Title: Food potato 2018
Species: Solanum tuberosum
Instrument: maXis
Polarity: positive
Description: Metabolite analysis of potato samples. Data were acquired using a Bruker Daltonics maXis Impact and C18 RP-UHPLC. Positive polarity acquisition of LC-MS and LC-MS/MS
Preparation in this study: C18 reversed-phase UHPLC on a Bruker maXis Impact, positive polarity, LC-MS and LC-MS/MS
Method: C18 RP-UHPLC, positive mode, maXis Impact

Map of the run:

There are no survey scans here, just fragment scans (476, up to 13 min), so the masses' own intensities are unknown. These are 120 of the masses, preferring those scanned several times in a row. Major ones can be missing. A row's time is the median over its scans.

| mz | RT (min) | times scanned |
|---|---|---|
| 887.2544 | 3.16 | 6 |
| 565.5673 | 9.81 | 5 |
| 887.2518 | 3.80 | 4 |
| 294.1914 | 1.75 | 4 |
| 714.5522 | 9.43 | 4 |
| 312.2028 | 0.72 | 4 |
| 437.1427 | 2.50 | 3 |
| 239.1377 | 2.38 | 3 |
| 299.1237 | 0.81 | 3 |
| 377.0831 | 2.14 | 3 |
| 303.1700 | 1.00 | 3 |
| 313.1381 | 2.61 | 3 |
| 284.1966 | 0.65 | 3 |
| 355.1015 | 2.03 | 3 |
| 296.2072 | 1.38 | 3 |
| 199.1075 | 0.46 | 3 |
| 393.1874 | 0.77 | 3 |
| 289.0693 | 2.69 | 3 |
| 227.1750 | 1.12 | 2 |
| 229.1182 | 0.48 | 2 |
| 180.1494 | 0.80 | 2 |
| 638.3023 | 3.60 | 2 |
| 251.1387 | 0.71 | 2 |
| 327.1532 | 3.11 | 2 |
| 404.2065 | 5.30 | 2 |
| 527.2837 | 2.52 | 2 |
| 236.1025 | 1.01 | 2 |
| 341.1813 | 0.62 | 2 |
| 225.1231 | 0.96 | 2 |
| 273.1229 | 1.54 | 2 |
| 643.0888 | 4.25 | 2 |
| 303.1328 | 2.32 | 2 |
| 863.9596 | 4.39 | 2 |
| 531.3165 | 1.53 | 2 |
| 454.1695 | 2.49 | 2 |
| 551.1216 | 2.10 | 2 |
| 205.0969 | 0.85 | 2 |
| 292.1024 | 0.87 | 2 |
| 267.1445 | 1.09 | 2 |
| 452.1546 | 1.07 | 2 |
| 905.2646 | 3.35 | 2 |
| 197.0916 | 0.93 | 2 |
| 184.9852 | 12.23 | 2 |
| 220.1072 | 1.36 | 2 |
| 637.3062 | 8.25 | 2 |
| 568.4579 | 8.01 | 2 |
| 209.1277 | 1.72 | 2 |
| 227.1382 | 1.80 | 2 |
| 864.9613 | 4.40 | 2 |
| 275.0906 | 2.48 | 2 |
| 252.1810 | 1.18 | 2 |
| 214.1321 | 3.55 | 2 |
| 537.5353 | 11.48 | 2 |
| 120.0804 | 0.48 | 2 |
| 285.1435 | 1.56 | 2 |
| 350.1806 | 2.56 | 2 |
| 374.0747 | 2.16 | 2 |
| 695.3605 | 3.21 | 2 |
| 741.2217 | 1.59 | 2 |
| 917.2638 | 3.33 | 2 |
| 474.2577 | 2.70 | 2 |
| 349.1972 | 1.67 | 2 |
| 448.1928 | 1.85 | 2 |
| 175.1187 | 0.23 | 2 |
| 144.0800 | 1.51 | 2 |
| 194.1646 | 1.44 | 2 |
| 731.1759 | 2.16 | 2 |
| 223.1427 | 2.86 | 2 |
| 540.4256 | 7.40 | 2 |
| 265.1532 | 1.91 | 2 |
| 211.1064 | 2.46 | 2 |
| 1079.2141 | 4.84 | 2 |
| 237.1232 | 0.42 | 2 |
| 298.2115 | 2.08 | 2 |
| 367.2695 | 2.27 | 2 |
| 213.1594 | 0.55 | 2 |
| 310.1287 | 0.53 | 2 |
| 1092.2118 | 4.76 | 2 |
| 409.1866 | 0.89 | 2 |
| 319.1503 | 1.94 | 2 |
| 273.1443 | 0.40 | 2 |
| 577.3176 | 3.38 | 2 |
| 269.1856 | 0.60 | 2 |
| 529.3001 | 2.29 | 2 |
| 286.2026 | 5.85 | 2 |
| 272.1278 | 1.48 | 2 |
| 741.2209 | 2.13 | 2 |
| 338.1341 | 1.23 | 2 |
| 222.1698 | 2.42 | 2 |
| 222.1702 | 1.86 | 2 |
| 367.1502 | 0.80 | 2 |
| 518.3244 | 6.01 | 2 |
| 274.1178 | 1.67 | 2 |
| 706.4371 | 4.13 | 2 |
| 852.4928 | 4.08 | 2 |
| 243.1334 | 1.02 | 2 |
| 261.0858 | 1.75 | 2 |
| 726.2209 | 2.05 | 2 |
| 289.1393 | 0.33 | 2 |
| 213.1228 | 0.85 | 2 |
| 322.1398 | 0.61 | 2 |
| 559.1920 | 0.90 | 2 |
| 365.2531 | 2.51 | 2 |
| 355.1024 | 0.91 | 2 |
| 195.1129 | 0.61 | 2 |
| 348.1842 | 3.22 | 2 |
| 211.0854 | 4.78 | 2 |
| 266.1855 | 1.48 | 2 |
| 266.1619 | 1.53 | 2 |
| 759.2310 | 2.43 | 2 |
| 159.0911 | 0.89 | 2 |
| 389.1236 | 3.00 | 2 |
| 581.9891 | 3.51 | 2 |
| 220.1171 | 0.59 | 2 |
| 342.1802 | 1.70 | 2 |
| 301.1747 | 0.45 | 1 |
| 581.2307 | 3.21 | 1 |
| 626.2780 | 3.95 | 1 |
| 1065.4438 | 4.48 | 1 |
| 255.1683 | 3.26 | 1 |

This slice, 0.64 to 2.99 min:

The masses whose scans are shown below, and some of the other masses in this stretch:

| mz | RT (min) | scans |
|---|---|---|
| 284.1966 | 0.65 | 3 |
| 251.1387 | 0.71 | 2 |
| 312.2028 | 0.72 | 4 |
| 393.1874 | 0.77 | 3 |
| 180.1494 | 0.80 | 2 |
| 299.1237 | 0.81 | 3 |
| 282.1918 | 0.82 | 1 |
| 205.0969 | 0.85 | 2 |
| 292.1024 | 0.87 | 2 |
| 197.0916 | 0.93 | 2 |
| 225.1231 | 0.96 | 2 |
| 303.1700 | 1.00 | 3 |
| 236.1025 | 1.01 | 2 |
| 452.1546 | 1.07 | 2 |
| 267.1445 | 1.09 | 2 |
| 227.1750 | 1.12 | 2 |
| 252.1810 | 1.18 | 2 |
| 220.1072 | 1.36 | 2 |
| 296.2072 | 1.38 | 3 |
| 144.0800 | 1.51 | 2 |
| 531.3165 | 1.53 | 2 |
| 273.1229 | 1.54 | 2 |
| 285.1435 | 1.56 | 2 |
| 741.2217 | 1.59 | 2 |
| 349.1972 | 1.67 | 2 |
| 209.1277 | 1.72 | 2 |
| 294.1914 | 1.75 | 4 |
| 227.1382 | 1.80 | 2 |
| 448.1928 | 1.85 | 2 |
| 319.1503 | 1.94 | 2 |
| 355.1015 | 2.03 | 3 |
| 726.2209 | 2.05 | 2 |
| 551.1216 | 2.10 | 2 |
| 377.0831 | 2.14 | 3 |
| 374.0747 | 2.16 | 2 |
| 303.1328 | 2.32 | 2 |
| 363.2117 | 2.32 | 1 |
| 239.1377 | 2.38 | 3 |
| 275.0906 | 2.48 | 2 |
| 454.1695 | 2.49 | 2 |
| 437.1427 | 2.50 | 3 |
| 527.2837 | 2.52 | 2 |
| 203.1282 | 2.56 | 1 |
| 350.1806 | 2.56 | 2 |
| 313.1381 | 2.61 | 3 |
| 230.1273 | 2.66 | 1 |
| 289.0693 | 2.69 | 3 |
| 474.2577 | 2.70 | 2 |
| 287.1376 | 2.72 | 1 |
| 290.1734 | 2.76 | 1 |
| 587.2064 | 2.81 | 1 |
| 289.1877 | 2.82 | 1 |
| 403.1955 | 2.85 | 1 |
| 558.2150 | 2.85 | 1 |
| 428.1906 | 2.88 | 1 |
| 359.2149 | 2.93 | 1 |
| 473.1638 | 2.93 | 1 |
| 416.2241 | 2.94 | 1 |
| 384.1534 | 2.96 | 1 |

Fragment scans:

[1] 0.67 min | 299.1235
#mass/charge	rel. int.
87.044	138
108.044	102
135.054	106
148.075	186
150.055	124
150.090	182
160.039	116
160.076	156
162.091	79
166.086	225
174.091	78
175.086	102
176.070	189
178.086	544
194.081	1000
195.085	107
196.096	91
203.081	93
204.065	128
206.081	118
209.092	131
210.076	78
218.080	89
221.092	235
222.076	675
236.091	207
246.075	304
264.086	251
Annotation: Ion formula probably C13H19N2O6+. (p = 0.81).
Peak assignments: 264.086 C13H14NO5+ | 246.075 C13H12NO4+ | 236.091 C12H14NO4+ | 222.076 C11H12NO4+ | 221.092 C11H13N2O3+ | 218.080 C12H12NO3+ | 210.076 C10H12NO4+ | 209.092 C10H13N2O3+ | 206.081 C11H12NO3+ | 204.065 C11H10NO3+ | 203.081 C11H11N2O2+ | 196.096 C10H14NO3+ | 194.081 C10H12NO3+ | 178.086 C10H12NO2+ | 176.070 C10H10NO2+ | 175.086 C10H11N2O+ | 174.091 C11H12NO+ | 166.086 C9H12NO2+ | 162.091 C10H12NO+ | 160.076 C10H10NO+ | 160.039 C9H6NO2+ | 150.090 C9H12NO+ | 150.055 C8H8NO2+ | 148.075 C9H10NO+ | 135.054 C7H7N2O+ | 108.044 C6H6NO+ | 87.044 C4H7O2+

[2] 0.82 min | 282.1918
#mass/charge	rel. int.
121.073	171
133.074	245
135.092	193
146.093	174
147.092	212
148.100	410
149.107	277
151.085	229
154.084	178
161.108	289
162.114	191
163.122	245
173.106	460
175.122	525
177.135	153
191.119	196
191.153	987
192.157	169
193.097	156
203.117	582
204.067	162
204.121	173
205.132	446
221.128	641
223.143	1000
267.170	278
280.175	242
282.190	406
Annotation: No confident formula. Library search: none.

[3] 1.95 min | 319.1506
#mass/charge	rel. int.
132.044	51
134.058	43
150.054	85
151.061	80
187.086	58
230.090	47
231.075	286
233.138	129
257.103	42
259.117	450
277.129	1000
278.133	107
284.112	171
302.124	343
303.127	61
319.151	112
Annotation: Ion formula probably C14H19N6O3+. This scan alone may not settle the call. (p = 0.75).
Peak assignments: 302.124 C14H16N5O3+ | 284.112 C14H14N5O2+ | 277.129 C13H17N4O3+ | 259.117 C13H15N4O2+ | 257.103 C13H13N4O2+ | 233.138 C12H17N4O+ | 231.075 C12H11N2O3+ | 230.090 C12H12N3O2+ | 187.086 C11H11N2O+ | 151.061 C6H7N4O+ | 150.054 C8H8NO2+ | 132.044 C8H6NO+

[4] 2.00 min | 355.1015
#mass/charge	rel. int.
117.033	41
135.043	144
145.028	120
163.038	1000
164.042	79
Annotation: [M+H]+, C16H18O9, O=C(C=Cc1ccc(O)c(O)c1)OC1CC(O)(C(=O)O)CC(O)C1O, Chlorogenic Acid [level 2] The isomer Cryptochlorogenic acid (O=C(C=Cc1ccc(O)c(O)c1)OC1C(O)CC(O)(C(=O)O)CC1O) fits about as well.
Peak assignments: 163.038 C9H7O3+ | 145.028 C9H5O2+ | 135.043 C8H7O2+ | 117.033 C8H5O+

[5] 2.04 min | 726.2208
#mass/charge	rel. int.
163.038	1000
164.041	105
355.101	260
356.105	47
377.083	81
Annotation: Elutes with scan 4, and the two masses fit one molecule, C16H18O9, as [M+H]+ there and [2M+NH4]+ here. Tentatively Chlorogenic Acid, O=C(C=Cc1ccc(O)c(O)c1)OC1CC(O)(C(=O)O)CC(O)C1O or a related isomer (C16H18O9, [2M+NH4]+). This ion alone may not settle the call. (p = 0.61).
Peak assignments: 377.083 C18H17O9+ | 355.101 C16H19O9+ | 163.038 C9H7O3+

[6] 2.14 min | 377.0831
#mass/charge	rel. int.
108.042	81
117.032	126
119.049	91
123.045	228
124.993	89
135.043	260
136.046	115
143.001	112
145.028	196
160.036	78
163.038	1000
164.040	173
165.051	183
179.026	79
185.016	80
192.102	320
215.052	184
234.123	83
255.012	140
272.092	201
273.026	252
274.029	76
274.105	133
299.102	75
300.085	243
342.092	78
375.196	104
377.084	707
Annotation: [M+Na]+ of C16H18O9; probably Chlorogenic Acid, O=C(C=Cc1ccc(O)c(O)c1)OC1CC(O)(C(=O)O)CC(O)C1O or a near isomer. (p = 0.74).
Peak assignments: 377.084 C16H18NaO9+ (precursor) | 165.051 C7H10NaO3+ | 163.038 C9H7O3+ | 145.028 C9H5O2+ | 135.043 C8H7O2+ | 123.045 C7H7O2+ | 119.049 C8H7O+ | 117.032 C8H5O+
Structure candidates for C16H18O9 [M+Na]+, most likely first: Chlorogenic Acid, O=C(C=Cc1ccc(O)c(O)c1)OC1CC(O)(C(=O)O)CC(O)C1O, p=0.27 | Cryptochlorogenic acid, O=C(C=Cc1ccc(O)c(O)c1)OC1C(O)CC(O)(C(=O)O)CC1O, p=0.06 | 1-Caffeoylquinic acid, O=C(C=Cc1ccc(O)c(O)c1)OC1(C(=O)O)CC(O)C(O)C(O)C1, p=0.05 | 3-O-caffeoyl-2-(2-propyl)-2-hydroxybutanedioic acid, CC(C)C(O)(C(=O)O)C(OC(=O)C=Cc1ccc(O)c(O)c1)C(=O)O, p=0.04 | O=COC1(O)CC(O)C(OC(=O)C=Cc2ccc(O)c(O)c2)C(O)C1, p=0.03 | not listed, p=0.55

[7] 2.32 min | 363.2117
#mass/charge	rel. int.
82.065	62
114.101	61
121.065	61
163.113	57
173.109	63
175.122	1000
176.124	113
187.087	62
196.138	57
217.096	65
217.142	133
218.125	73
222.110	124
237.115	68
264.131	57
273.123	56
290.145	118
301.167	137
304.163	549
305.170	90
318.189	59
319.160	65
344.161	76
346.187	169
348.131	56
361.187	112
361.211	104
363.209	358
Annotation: Ion formula probably C16H31N2O7+. This ion alone may not settle the call. (p = 0.86).
Peak assignments: 363.209 C16H31N2O7+ (precursor) | 346.187 C16H28NO7+ | 318.189 C15H28NO6+ | 305.170 C13H25N2O6+ | 217.142 C11H21O4+ | 187.087 C11H11N2O+ | 175.122 C11H15N2+ | 121.065 C8H9O+ | 82.065 C5H8N+

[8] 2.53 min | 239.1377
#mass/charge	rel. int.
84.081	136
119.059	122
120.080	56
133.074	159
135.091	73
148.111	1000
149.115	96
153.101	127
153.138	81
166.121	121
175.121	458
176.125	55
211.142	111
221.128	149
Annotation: C12H19N2O3+; most likely C12H18N2O3 as [M+H]+. No structure assigned. (p = 0.80).
Peak assignments: 221.128 C12H17N2O2+ | 211.142 C11H19N2O2+ | 175.121 C11H15N2+ | 166.121 C10H16NO+ | 153.138 C9H17N2+ | 153.101 C8H13N2O+ | 148.111 C10H14N+ | 135.091 C8H11N2+ | 133.074 C8H9N2+ | 120.080 C8H10N+ | 119.059 C7H7N2+ | 84.081 C5H10N+

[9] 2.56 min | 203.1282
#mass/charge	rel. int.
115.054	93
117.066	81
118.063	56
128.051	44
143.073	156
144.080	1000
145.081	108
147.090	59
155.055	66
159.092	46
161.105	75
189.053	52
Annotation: Level 4: C11H14N4 | [M+H]+.
Peak assignments: 161.105 C10H13N2+ | 159.092 C10H11N2+ | 147.090 C9H11N2+ | 144.080 C10H10N+ | 118.063 C8H8N+ | 115.054 C9H7+

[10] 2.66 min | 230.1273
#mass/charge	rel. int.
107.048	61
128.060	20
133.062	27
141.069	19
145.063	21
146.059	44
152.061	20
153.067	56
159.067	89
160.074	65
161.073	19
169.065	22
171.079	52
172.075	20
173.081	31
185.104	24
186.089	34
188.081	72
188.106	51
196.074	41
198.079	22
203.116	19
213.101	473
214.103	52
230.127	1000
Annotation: C13H16N3O+; most likely C13H15N3O as [M+H]+. No structure assigned. (p = 0.95).
Peak assignments: 230.127 C13H16N3O+ (precursor) | 213.101 C13H13N2O+ | 203.116 C12H15N2O+ | 188.106 C12H14NO+ | 188.081 C10H10N3O+ | 186.089 C12H12NO+ | 172.075 C11H10NO+ | 171.079 C12H11O+ | 169.065 C12H9O+ | 160.074 C10H10NO+ | 146.059 C9H8NO+ | 145.063 C10H9O+ | 141.069 C11H9+ | 107.048 C7H7O+

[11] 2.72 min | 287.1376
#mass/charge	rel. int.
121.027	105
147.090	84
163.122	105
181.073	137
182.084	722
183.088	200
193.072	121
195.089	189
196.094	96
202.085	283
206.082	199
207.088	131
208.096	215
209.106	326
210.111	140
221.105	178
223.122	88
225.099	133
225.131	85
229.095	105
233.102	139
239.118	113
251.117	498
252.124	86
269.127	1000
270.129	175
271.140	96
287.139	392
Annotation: C16H19N2O3+; most likely C16H18N2O3 as [M+H]+. No structure assigned. (p = 0.95).
Peak assignments: 287.139 C16H19N2O3+ (precursor) | 269.127 C16H17N2O2+ | 251.117 C16H15N2O+ | 239.118 C15H15N2O+ | 229.095 C13H13N2O2+ | 223.122 C15H15N2+ | 221.105 C15H13N2+ | 209.106 C14H13N2+ | 208.096 C11H14NO3+ | 206.082 C11H12NO3+ | 202.085 C12H12NO2+ | 195.089 C13H11N2+ | 163.122 C10H15N2+ | 147.090 C9H11N2+ | 121.027 C7H5O2+
Structure candidates for C16H18N2O3 [M+H]+, most likely first: 5-(9H-pyrido[3,4-b]indol-1-yl)pentane-1,2,5-triol, OCC(O)CCC(O)c1nccc2c1[nH]c1ccccc12 (in silico), p=0.07 | CC(C(O)CO)C(O)c1nccc2c1[nH]c1ccccc12 (in silico), p=0.05 | OCC(O)C(O)CCc1nccc2c1[nH]c1ccccc12 (in silico), p=0.03 | not listed, p=0.85

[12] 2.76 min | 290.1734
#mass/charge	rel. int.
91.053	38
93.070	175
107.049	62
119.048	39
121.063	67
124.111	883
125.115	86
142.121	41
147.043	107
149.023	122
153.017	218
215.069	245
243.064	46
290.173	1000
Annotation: Candidate ion formulas, none certain: C17H24NO3+, score 0.66. The first would be C17H23NO3 as [M+H]+. Under C17H24NO3+: fragment formulas: 149.023 C8H5O3+, 147.043 C9H7O2+, 142.121 C8H16NO+, 124.111 C8H14N+, 121.063 C8H9O+, 119.048 C8H7O+, 107.049 C7H7O+, 93.070 C7H9+, 91.053 C7H7+. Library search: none. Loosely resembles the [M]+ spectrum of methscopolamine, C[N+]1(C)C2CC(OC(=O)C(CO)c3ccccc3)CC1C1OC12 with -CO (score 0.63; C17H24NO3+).

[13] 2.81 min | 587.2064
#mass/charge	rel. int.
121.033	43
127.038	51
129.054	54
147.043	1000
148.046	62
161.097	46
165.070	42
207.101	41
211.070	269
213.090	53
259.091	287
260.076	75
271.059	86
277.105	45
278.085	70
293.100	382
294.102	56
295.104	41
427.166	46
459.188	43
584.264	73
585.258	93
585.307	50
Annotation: Candidate ion formulas, none certain: C25H35N2O14+, score 0.15. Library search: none.

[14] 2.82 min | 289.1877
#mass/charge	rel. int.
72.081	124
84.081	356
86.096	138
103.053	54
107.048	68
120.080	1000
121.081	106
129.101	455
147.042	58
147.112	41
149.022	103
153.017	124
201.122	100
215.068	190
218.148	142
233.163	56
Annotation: Fragments with one fitting formula: 86.096 C5H12N+, 84.081 C5H10N+, 72.081 C4H10N+. Often a marker: 84.081 (lysine or pipecolate immonium); isomers are possible. No confident formula. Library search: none.

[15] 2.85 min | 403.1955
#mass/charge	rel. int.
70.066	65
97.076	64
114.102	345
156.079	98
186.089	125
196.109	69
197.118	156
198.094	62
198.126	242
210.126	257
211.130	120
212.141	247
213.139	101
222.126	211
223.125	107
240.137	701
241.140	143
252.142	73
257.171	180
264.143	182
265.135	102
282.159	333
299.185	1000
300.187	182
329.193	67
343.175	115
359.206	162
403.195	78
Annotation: Mass differences fit CO2 to 359.206, C2H4O2 to 343.175. Fragments with one fitting formula: 70.066 C4H8N+. No confident formula. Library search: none.

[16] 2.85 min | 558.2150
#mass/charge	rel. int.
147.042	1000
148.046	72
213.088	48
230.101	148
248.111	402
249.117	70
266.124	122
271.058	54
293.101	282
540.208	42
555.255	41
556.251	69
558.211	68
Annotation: C25H36NO13+; most likely C25H35NO13 as [M+H]+. No structure assigned. (p = 0.91).
Peak assignments: 558.211 C25H36NO13+ (precursor) | 540.208 C25H34NO12+ | 293.101 C15H17O6+ | 271.058 C15H11O5+ | 266.124 C10H20NO7+ | 248.111 C10H18NO6+ | 230.101 C10H16NO5+ | 147.042 C9H7O2+

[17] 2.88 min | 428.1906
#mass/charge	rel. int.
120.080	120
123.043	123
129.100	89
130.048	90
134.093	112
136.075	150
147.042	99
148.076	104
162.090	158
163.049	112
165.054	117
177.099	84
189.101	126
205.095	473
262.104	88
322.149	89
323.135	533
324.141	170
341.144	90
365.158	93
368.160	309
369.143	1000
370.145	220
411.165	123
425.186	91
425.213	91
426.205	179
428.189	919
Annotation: Ion formula probably C21H26N5O5+. (p = 0.59).
Peak assignments: 428.189 C21H26N5O5+ (precursor) | 411.165 C21H23N4O5+ | 369.143 C20H21N2O5+ | 368.160 C20H22N3O4+ | 365.158 C20H21N4O3+ | 322.149 C14H20N5O4+ | 189.101 C11H13N2O+ | 165.054 C9H9O3+ | 163.049 C8H7N2O2+ | 162.090 C10H12NO+ | 148.076 C9H10NO+ | 136.075 C8H10NO+ | 134.093 C4H12N3O2+ | 130.048 C5H8NO3+ | 123.043 C7H7O2+ | 120.080 C8H10N+

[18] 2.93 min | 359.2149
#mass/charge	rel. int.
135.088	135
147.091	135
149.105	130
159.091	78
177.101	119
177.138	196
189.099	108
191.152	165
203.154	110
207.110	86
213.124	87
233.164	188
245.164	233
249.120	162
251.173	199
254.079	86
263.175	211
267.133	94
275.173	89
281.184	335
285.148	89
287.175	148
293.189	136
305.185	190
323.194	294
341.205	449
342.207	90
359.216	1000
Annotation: Ion formula probably C17H31N2O6+. This scan alone may not settle the call. (p = 0.78).
Peak assignments: 359.216 C17H31N2O6+ (precursor) | 341.205 C17H29N2O5+ | 323.194 C17H27N2O4+ | 305.185 C17H25N2O3+ | 287.175 C17H23N2O2+ | 281.184 C15H25N2O3+ | 275.173 C16H23N2O2+ | 263.175 C15H23N2O2+ | 251.173 C14H23N2O2+ | 245.164 C15H21N2O+ | 233.164 C14H21N2O+ | 213.124 C10H17N2O3+ | 191.152 C12H19N2+ | 177.138 C11H17N2+ | 177.101 C10H13N2O+ | 159.091 C10H11N2+ | 147.091 C9H11N2+

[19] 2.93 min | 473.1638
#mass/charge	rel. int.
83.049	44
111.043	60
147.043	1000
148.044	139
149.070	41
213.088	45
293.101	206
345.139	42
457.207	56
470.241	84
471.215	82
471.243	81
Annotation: C21H29O12+; most likely C21H28O12 as [M+H]+. No structure assigned. (p = 0.88).
Peak assignments: 293.101 C15H17O6+ | 213.088 C14H13O2+ | 147.043 C9H7O2+ | 111.043 C6H7O2+ | 83.049 C5H7O+
Structure candidates for C21H28O12 [M+H]+, most likely first: CC1OC(OCC2OC(O)C(O)C(O)C2O)C(O)C(O)C1OC(=O)C=Cc1ccc(O)cc1 (in silico), p=0.10 | CC1OC(OCC2OC(O)C(O)C(O)C2O)C(OC(=O)C=Cc2ccc(O)cc2)C(O)C1O (in silico), p=0.05 | not listed, p=0.85

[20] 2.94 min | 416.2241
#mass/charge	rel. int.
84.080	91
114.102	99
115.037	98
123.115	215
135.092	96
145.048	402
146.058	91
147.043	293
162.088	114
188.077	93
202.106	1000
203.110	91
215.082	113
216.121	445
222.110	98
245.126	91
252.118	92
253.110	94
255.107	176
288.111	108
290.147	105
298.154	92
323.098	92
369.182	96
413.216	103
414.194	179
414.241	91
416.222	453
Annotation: C20H34NO8+; most likely C20H33NO8 as [M+H]+. No structure assigned. This scan alone may not settle the call. (p = 0.86).
Peak assignments: 416.222 C20H34NO8+ (precursor) | 255.107 C9H19O8+ | 216.121 C10H18NO4+ | 202.106 C9H16NO4+ | 147.043 C9H7O2+ | 146.058 C9H8NO+ | 145.048 C6H9O4+ | 123.115 C9H15+ | 115.037 C5H7O3+ | 84.080 C5H10N+
Structure candidates for C20H33NO8 [M+H]+, most likely first: COC(=O)CCC(=O)OC1CC(C)(C)N(CCOC(=O)CCC(=O)O)C(C)(C)C1 (in silico), p=0.17 | not listed, p=0.83

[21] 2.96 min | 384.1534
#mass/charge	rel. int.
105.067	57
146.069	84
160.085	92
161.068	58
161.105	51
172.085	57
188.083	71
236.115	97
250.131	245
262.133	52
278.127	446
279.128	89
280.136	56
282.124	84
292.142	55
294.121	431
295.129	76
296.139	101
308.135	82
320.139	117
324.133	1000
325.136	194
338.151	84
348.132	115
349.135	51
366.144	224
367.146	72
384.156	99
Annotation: Ion formula probably C20H22N3O5+. (p = 0.59).
Peak assignments: 384.156 C20H22N3O5+ (precursor) | 366.144 C20H20N3O4+ | 348.132 C20H18N3O3+ | 338.151 C19H20N3O3+ | 324.133 C18H18N3O3+ | 320.139 C19H18N3O2+ | 296.139 C17H18N3O2+ | 294.121 C17H16N3O2+ | 292.142 C18H18N3O+ | 282.124 C16H16N3O2+ | 278.127 C17H16N3O+ | 262.133 C17H16N3+ | 250.131 C16H16N3+ | 172.085 C10H10N3+ | 161.105 C10H13N2+ | 160.085 C9H10N3+

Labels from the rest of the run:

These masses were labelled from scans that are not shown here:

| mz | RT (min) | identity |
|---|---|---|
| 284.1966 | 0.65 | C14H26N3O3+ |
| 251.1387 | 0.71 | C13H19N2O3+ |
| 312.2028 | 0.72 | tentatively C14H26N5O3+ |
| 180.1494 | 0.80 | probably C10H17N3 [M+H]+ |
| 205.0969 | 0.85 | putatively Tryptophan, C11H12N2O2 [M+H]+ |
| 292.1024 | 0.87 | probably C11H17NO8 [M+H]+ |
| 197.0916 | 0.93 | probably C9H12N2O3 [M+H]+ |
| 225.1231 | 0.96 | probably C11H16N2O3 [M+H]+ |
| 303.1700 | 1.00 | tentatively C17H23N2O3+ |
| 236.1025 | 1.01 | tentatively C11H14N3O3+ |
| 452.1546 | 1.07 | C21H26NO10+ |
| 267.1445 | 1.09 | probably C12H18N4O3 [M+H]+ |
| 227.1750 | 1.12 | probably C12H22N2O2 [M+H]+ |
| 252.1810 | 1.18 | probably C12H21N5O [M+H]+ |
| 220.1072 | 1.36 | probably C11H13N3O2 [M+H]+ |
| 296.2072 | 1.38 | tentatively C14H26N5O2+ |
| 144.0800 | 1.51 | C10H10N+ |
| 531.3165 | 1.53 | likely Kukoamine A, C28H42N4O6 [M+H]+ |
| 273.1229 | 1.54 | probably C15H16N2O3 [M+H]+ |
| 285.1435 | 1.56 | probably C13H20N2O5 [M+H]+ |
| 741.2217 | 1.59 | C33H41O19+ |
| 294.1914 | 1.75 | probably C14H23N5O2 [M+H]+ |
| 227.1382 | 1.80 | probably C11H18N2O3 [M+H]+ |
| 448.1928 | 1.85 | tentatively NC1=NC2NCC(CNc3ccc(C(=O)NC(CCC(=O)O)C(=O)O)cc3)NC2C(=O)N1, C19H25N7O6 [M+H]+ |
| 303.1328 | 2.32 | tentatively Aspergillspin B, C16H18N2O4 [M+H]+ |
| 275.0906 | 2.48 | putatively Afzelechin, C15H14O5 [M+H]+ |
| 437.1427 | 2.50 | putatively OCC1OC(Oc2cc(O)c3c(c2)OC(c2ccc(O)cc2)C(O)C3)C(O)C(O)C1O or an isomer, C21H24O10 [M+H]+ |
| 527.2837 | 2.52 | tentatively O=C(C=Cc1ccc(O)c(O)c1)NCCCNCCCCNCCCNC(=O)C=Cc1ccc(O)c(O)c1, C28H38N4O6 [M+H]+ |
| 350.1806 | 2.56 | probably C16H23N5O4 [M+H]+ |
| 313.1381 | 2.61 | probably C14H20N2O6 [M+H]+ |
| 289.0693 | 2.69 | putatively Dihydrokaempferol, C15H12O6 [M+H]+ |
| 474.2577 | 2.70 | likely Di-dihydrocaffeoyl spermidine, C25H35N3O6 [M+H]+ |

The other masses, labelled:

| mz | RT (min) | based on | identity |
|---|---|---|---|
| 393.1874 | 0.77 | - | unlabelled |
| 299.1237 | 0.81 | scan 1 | tentatively C13H19N2O6+ |
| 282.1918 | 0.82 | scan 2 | unlabelled |
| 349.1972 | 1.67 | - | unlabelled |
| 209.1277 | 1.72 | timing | probably [M+H-H2O]+ of the molecule that gives 227.1382 (C11H18N2O3) |
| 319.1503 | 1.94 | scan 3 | tentatively C14H19N6O3+ |
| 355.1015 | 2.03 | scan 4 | putatively Chlorogenic Acid or an isomer, C16H18O9 [M+H]+ |
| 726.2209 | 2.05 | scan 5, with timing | probably [2M+NH4]+ of the molecule that gives 355.1015 (putatively Chlorogenic Acid or an isomer) |
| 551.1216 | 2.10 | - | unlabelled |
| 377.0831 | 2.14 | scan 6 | likely Chlorogenic Acid or an isomer, C16H18O9 [M+Na]+ |
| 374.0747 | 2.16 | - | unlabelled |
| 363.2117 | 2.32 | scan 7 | tentatively C16H31N2O7+ |
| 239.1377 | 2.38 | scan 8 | probably C12H18N2O3 [M+H]+ |
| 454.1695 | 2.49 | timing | probably [M+NH4]+ of the molecule that gives 437.1427 (C21H24O10) |
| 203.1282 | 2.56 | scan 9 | probably C11H14N4 [M+H]+ |
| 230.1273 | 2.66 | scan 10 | probably C13H15N3O [M+H]+ |
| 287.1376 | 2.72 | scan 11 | probably C16H18N2O3 [M+H]+ |
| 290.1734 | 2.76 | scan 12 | unlabelled |
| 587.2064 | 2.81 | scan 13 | unlabelled |
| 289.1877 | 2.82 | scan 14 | unlabelled |
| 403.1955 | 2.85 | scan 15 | unlabelled |
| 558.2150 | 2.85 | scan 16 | probably C25H35NO13 [M+H]+ |
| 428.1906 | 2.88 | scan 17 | tentatively C21H26N5O5+ |
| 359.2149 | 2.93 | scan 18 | tentatively C17H31N2O6+ |
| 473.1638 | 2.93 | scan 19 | probably C21H28O12 [M+H]+ |
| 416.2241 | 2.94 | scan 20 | probably C20H33NO8 [M+H]+ |
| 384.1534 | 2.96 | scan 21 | tentatively C20H22N3O5+ |

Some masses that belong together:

- At 1.80 min, 2 masses probably come from one molecule, C11H18N2O3: 227.1382 [M+H]+ and 209.1277 [M+H-H2O]+.
- At 2.03 min, 2 masses probably come from one molecule, putatively Chlorogenic Acid or an isomer (C16H18O9): 355.1015 [M+H]+ and 726.2209 [2M+NH4]+.
- At 2.50 min, 2 masses probably come from one molecule, putatively OCC1OC(Oc2cc(O)c3c(c2)OC(c2ccc(O)cc2)C(O)C3)C(O)C(O)C1O or an isomer (C21H24O10): 437.1427 [M+H]+ and 454.1695 [M+NH4]+.